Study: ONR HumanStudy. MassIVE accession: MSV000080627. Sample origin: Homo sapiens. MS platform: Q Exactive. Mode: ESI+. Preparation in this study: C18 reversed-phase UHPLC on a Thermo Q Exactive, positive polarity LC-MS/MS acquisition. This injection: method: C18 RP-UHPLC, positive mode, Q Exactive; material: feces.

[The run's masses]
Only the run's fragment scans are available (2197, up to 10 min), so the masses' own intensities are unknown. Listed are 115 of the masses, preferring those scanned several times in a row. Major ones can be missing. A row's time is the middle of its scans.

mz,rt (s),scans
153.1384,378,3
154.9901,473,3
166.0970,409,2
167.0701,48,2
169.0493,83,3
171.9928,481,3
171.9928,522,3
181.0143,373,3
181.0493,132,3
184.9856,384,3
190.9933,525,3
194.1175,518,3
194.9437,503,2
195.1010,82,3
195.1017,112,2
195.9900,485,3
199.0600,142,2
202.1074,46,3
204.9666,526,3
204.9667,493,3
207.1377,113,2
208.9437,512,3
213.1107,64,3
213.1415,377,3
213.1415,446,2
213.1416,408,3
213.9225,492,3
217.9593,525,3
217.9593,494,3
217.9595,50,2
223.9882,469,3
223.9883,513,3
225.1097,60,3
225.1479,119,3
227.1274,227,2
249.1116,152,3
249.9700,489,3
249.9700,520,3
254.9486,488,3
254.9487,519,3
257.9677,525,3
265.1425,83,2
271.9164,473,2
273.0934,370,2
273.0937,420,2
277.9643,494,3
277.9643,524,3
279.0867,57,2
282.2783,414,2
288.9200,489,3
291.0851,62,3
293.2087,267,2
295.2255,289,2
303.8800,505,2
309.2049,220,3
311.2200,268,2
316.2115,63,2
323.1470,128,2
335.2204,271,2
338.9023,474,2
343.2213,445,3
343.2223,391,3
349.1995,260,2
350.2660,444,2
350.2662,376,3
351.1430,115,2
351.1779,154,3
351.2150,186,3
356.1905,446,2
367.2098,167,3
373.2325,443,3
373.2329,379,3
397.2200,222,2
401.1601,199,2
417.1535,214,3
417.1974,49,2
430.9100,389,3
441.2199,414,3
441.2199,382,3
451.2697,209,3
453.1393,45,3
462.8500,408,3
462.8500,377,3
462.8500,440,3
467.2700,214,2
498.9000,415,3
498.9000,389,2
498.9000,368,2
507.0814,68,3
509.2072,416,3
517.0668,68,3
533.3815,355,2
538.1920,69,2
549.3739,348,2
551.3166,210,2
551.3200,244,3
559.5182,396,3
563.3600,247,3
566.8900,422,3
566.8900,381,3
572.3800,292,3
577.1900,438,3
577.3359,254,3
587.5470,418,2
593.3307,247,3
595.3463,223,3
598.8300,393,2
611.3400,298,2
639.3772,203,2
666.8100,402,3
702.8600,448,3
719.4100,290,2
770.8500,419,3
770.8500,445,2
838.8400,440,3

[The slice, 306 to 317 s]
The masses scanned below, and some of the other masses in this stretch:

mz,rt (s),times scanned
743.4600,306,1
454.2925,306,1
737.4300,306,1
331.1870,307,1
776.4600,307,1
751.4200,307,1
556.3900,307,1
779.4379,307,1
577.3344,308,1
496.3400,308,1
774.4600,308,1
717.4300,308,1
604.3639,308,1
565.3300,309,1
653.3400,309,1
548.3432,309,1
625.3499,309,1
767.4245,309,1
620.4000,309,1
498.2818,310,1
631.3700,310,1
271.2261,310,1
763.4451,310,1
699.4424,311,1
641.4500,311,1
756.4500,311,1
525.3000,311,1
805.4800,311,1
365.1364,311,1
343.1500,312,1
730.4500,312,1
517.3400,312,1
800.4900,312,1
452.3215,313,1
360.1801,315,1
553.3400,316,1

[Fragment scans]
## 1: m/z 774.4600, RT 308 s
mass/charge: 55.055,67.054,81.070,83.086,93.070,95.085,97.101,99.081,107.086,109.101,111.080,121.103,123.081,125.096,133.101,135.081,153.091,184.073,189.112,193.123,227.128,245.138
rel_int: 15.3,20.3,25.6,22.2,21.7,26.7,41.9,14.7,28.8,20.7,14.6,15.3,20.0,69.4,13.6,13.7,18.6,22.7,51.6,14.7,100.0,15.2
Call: Small ions: 107.086 C8H11+, 97.101 C7H13+, 95.085 C7H11+, 83.086 C6H11+, 81.070 C6H9+.

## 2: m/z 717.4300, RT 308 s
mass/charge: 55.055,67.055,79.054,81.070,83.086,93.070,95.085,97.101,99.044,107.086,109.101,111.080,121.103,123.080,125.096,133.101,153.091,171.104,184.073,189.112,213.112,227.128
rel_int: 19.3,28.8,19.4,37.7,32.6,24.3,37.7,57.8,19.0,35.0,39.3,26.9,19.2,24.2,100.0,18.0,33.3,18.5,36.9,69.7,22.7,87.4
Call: Small ions: 109.101 C8H13+, 107.086 C8H11+, 97.101 C7H13+, 95.085 C7H11+, 81.070 C6H9+.

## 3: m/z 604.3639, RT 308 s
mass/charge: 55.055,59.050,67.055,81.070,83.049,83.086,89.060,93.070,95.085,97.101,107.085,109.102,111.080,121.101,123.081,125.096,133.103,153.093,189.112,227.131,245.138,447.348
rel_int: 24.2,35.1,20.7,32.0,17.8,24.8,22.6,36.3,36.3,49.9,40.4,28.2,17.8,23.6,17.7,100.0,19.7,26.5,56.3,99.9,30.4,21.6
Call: Tentative composition C30H54NO11+.

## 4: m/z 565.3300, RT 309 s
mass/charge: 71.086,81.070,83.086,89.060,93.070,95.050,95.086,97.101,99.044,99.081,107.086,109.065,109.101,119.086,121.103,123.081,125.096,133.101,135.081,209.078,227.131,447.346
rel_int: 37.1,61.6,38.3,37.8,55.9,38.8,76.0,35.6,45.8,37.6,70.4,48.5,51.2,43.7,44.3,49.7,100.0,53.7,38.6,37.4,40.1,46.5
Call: Small ions: 133.101 C10H13+, 107.086 C8H11+, 95.086 C7H11+, 93.070 C7H9+, 81.070 C6H9+.

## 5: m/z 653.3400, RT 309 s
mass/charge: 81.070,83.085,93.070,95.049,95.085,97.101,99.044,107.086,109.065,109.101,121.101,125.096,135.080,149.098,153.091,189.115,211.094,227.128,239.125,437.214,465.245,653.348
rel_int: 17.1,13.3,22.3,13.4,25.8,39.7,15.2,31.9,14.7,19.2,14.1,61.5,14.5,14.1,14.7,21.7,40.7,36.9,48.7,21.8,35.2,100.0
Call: Small ions: 109.101 C8H13+, 107.086 C8H11+, 97.101 C7H13+, 95.085 C7H11+, 93.070 C7H9+.

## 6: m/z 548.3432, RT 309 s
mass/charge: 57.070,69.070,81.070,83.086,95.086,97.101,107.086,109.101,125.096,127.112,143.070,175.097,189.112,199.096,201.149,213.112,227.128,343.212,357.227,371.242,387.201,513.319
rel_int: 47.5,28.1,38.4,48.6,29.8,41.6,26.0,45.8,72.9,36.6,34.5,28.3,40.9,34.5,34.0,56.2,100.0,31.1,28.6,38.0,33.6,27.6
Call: Tentative composition C27H50NO10+.

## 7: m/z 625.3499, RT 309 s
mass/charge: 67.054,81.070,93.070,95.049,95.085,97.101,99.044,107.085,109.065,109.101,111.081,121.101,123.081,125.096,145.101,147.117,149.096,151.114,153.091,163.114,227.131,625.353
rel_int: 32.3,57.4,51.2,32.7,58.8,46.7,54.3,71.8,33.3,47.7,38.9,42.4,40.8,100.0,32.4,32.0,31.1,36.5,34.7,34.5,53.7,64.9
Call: Small ions: 109.101 C8H13+, 107.085 C8H11+, 95.085 C7H11+, 93.070 C7H9+, 81.070 C6H9+.

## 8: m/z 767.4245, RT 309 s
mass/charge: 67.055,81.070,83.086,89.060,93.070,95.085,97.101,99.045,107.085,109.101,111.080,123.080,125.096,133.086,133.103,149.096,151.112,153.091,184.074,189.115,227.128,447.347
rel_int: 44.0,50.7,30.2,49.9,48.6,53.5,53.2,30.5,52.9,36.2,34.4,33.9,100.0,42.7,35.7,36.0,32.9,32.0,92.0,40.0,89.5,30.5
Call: Small ions: 107.085 C8H11+, 97.101 C7H13+, 95.085 C7H11+, 89.060 C4H9O2+, 81.070 C6H9+. Possible markers: 89.060 (polyethylene glycol unit).

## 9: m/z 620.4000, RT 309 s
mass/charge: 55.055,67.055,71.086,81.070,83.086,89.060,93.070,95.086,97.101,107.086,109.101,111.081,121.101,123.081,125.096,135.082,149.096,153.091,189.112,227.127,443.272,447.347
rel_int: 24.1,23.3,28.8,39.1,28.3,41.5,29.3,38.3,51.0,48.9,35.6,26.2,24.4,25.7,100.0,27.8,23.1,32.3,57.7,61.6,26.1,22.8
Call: Tentative formulas, best first: C31H58NO11+, score 0.13. Small ions: 107.086 C8H11+, 97.101 C7H13+, 95.086 C7H11+, 89.060 C4H9O2+, 81.070 C6H9+. Possible markers: 89.060 (polyethylene glycol unit).

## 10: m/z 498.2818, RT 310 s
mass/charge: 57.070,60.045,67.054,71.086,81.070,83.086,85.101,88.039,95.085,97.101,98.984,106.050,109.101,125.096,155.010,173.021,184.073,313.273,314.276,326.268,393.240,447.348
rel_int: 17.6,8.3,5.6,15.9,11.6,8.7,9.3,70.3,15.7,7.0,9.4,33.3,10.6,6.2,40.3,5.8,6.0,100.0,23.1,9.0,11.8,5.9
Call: A weak lead: LPS 16:0, C22H44NO9P, [M+H]+. A better scan would help confirm this.

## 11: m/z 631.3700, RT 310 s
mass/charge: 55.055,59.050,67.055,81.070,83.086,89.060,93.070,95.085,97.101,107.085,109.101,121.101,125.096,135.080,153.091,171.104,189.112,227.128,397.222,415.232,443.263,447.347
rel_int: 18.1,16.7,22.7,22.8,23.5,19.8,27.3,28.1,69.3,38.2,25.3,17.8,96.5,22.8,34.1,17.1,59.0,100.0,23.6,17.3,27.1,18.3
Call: Tentative composition C32H55O12+. This ion alone may not settle the call.

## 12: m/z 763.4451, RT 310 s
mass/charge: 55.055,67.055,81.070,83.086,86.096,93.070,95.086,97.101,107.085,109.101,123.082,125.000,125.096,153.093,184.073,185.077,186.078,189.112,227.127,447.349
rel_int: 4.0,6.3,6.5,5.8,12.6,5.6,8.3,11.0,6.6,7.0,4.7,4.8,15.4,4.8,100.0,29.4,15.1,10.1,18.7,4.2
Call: Small ions: 109.101 C8H13+, 107.085 C8H11+, 97.101 C7H13+, 95.086 C7H11+, 86.096 C5H12N+.

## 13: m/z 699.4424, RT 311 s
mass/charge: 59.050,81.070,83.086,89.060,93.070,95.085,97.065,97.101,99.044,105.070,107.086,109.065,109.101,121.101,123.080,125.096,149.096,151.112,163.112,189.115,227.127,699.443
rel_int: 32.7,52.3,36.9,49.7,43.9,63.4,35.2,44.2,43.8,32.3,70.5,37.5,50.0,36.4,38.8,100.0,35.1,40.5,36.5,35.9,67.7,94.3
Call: Small ions: 109.101 C8H13+, 107.086 C8H11+, 95.085 C7H11+, 89.060 C4H9O2+, 81.070 C6H9+. Possible markers: 89.060 (polyethylene glycol unit).

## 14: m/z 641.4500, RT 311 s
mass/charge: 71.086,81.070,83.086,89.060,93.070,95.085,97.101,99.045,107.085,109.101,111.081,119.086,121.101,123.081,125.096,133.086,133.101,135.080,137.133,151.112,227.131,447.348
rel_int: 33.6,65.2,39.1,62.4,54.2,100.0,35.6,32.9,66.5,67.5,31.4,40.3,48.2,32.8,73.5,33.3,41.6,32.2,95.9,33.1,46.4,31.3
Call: Small ions: 137.133 C10H17+, 109.101 C8H13+, 107.085 C8H11+, 95.085 C7H11+, 81.070 C6H9+.

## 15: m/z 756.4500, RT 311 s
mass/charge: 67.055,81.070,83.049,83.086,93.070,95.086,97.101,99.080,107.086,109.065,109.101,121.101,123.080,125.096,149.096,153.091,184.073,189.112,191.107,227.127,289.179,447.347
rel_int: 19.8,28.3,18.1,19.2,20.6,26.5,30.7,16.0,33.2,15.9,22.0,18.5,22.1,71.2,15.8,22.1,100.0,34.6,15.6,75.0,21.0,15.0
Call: Tentative formulas, best first: C39H66NO13+, score 0.17. Small ions: 109.101 C8H13+, 107.086 C8H11+, 97.101 C7H13+, 95.086 C7H11+, 81.070 C6H9+.

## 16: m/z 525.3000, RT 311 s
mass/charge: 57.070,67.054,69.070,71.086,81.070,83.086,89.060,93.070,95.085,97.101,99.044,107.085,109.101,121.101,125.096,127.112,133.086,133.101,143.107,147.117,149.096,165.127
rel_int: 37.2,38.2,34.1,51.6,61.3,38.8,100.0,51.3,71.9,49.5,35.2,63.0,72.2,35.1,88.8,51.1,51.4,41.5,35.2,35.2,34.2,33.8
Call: Small ions: 109.101 C8H13+, 107.085 C8H11+, 95.085 C7H11+, 89.060 C4H9O2+, 81.070 C6H9+. Possible markers: 89.060 (polyethylene glycol unit).

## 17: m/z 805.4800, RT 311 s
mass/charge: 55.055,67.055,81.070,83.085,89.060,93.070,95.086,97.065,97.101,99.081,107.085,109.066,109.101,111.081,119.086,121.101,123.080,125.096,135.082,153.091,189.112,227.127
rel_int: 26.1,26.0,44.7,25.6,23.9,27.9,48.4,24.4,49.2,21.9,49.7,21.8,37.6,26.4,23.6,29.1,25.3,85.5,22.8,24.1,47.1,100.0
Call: Tentative composition C44H69O13+.

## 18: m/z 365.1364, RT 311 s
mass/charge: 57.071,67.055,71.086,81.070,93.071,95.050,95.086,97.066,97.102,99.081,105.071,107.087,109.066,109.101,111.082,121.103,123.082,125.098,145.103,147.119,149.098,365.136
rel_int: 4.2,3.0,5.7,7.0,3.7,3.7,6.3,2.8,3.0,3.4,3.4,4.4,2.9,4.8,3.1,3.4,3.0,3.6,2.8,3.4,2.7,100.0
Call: Tentative composition C20H22NaO5+. A better scan would help confirm this.

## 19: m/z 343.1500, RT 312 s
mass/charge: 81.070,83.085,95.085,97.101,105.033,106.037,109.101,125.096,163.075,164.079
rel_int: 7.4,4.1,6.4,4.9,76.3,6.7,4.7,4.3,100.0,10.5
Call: Tentative formulas, best first: C15H23N2O7+, score 0.20. Small ions: 95.085 C7H11+, 81.070 C6H9+.

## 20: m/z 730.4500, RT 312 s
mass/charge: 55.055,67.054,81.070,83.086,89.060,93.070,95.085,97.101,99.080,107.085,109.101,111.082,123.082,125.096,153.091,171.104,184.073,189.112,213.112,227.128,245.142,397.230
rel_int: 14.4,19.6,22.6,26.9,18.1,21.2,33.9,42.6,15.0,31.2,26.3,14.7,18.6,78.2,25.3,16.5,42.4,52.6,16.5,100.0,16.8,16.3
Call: Tentative formulas, best first: C34H69NO13P+, score 0.10. Small ions: 109.101 C8H13+, 107.085 C8H11+, 97.101 C7H13+, 95.085 C7H11+, 83.086 C6H11+.

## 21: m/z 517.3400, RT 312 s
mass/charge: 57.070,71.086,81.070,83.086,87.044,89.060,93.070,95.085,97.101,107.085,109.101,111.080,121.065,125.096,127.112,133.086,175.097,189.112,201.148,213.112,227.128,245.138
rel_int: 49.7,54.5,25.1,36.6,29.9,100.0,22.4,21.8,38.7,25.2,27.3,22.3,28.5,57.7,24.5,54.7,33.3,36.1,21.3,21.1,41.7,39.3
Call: Tentative composition C27H49O9+.

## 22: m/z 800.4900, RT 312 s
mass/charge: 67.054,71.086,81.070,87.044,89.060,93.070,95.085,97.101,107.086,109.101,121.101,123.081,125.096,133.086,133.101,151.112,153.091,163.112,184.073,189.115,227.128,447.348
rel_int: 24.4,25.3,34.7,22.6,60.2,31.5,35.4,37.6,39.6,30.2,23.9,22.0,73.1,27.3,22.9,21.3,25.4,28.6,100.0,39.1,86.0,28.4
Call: Small ions: 107.086 C8H11+, 97.101 C7H13+, 95.085 C7H11+, 89.060 C4H9O2+, 81.070 C6H9+. Possible markers: 89.060 (polyethylene glycol unit).

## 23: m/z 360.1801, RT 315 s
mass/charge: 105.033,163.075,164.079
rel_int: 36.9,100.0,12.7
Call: Fragments: 163.075 C10H11O2+, 105.033 C7H5O+. Tentatively Di(propylene glycol) dibenzoate, CC(COCC(C)OC(=O)c1ccccc1)OC(=O)c1ccccc1 (C20H22O5, [M+NH4]+).
Ranked candidates for C20H22O5 [M+NH4]+:
  63% Di(propylene glycol) dibenzoate, CC(COCC(C)OC(=O)c1ccccc1)OC(=O)c1ccccc1
  14% 2-(2-benzoyloxypropoxy)propyl benzoate, CC(COC(=O)c1ccccc1)OCC(C)OC(=O)c1ccccc1
  6% 2-(1-benzoyloxypropan-2-yloxy)propyl benzoate, CC(COC(=O)c1ccccc1)OC(C)COC(=O)c1ccccc1
  4% 3-(3-benzoyloxypropoxy)propyl benzoate, O=C(OCCCOCCCOC(=O)c1ccccc1)c1ccccc1
  13% none of these

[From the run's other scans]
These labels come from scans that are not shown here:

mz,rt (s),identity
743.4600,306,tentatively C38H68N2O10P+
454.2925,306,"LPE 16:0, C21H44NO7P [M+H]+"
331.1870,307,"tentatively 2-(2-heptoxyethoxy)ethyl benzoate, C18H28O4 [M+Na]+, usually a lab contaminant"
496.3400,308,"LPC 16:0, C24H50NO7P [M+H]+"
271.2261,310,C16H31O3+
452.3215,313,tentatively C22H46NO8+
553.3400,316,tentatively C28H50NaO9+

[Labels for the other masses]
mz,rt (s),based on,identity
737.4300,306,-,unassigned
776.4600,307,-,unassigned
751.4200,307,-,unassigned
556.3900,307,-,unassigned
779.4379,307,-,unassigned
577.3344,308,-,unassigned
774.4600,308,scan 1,unassigned
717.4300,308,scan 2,unassigned
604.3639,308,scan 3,tentatively C30H54NO11+
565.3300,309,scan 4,unassigned
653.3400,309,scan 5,unassigned
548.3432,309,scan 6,tentatively C27H50NO10+
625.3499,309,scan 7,unassigned
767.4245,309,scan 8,unassigned
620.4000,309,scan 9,unassigned
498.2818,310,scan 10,"tentatively LPS 16:0, C22H44NO9P [M+H]+"
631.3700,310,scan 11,tentatively C32H55O12+
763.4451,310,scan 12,unassigned
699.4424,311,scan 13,unassigned
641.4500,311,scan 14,unassigned
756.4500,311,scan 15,unassigned
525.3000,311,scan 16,unassigned
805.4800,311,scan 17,tentatively C44H69O13+
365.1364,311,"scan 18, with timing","probably [M+Na]+ of the molecule that gives 360.1801 (tentatively Di(propylene glycol) dibenzoate), usually a lab contaminant"
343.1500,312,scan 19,unassigned
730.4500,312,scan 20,unassigned
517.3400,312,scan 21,tentatively C27H49O9+
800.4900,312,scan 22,unassigned
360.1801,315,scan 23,"tentatively Di(propylene glycol) dibenzoate, C20H22O5 [M+NH4]+, usually a lab contaminant"

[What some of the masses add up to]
- At 315 s, 2 masses probably come from one molecule, tentatively Di(propylene glycol) dibenzoate (C20H22O5), usually a lab contaminant: 360.1801 [M+NH4]+ and 365.1364 [M+Na]+.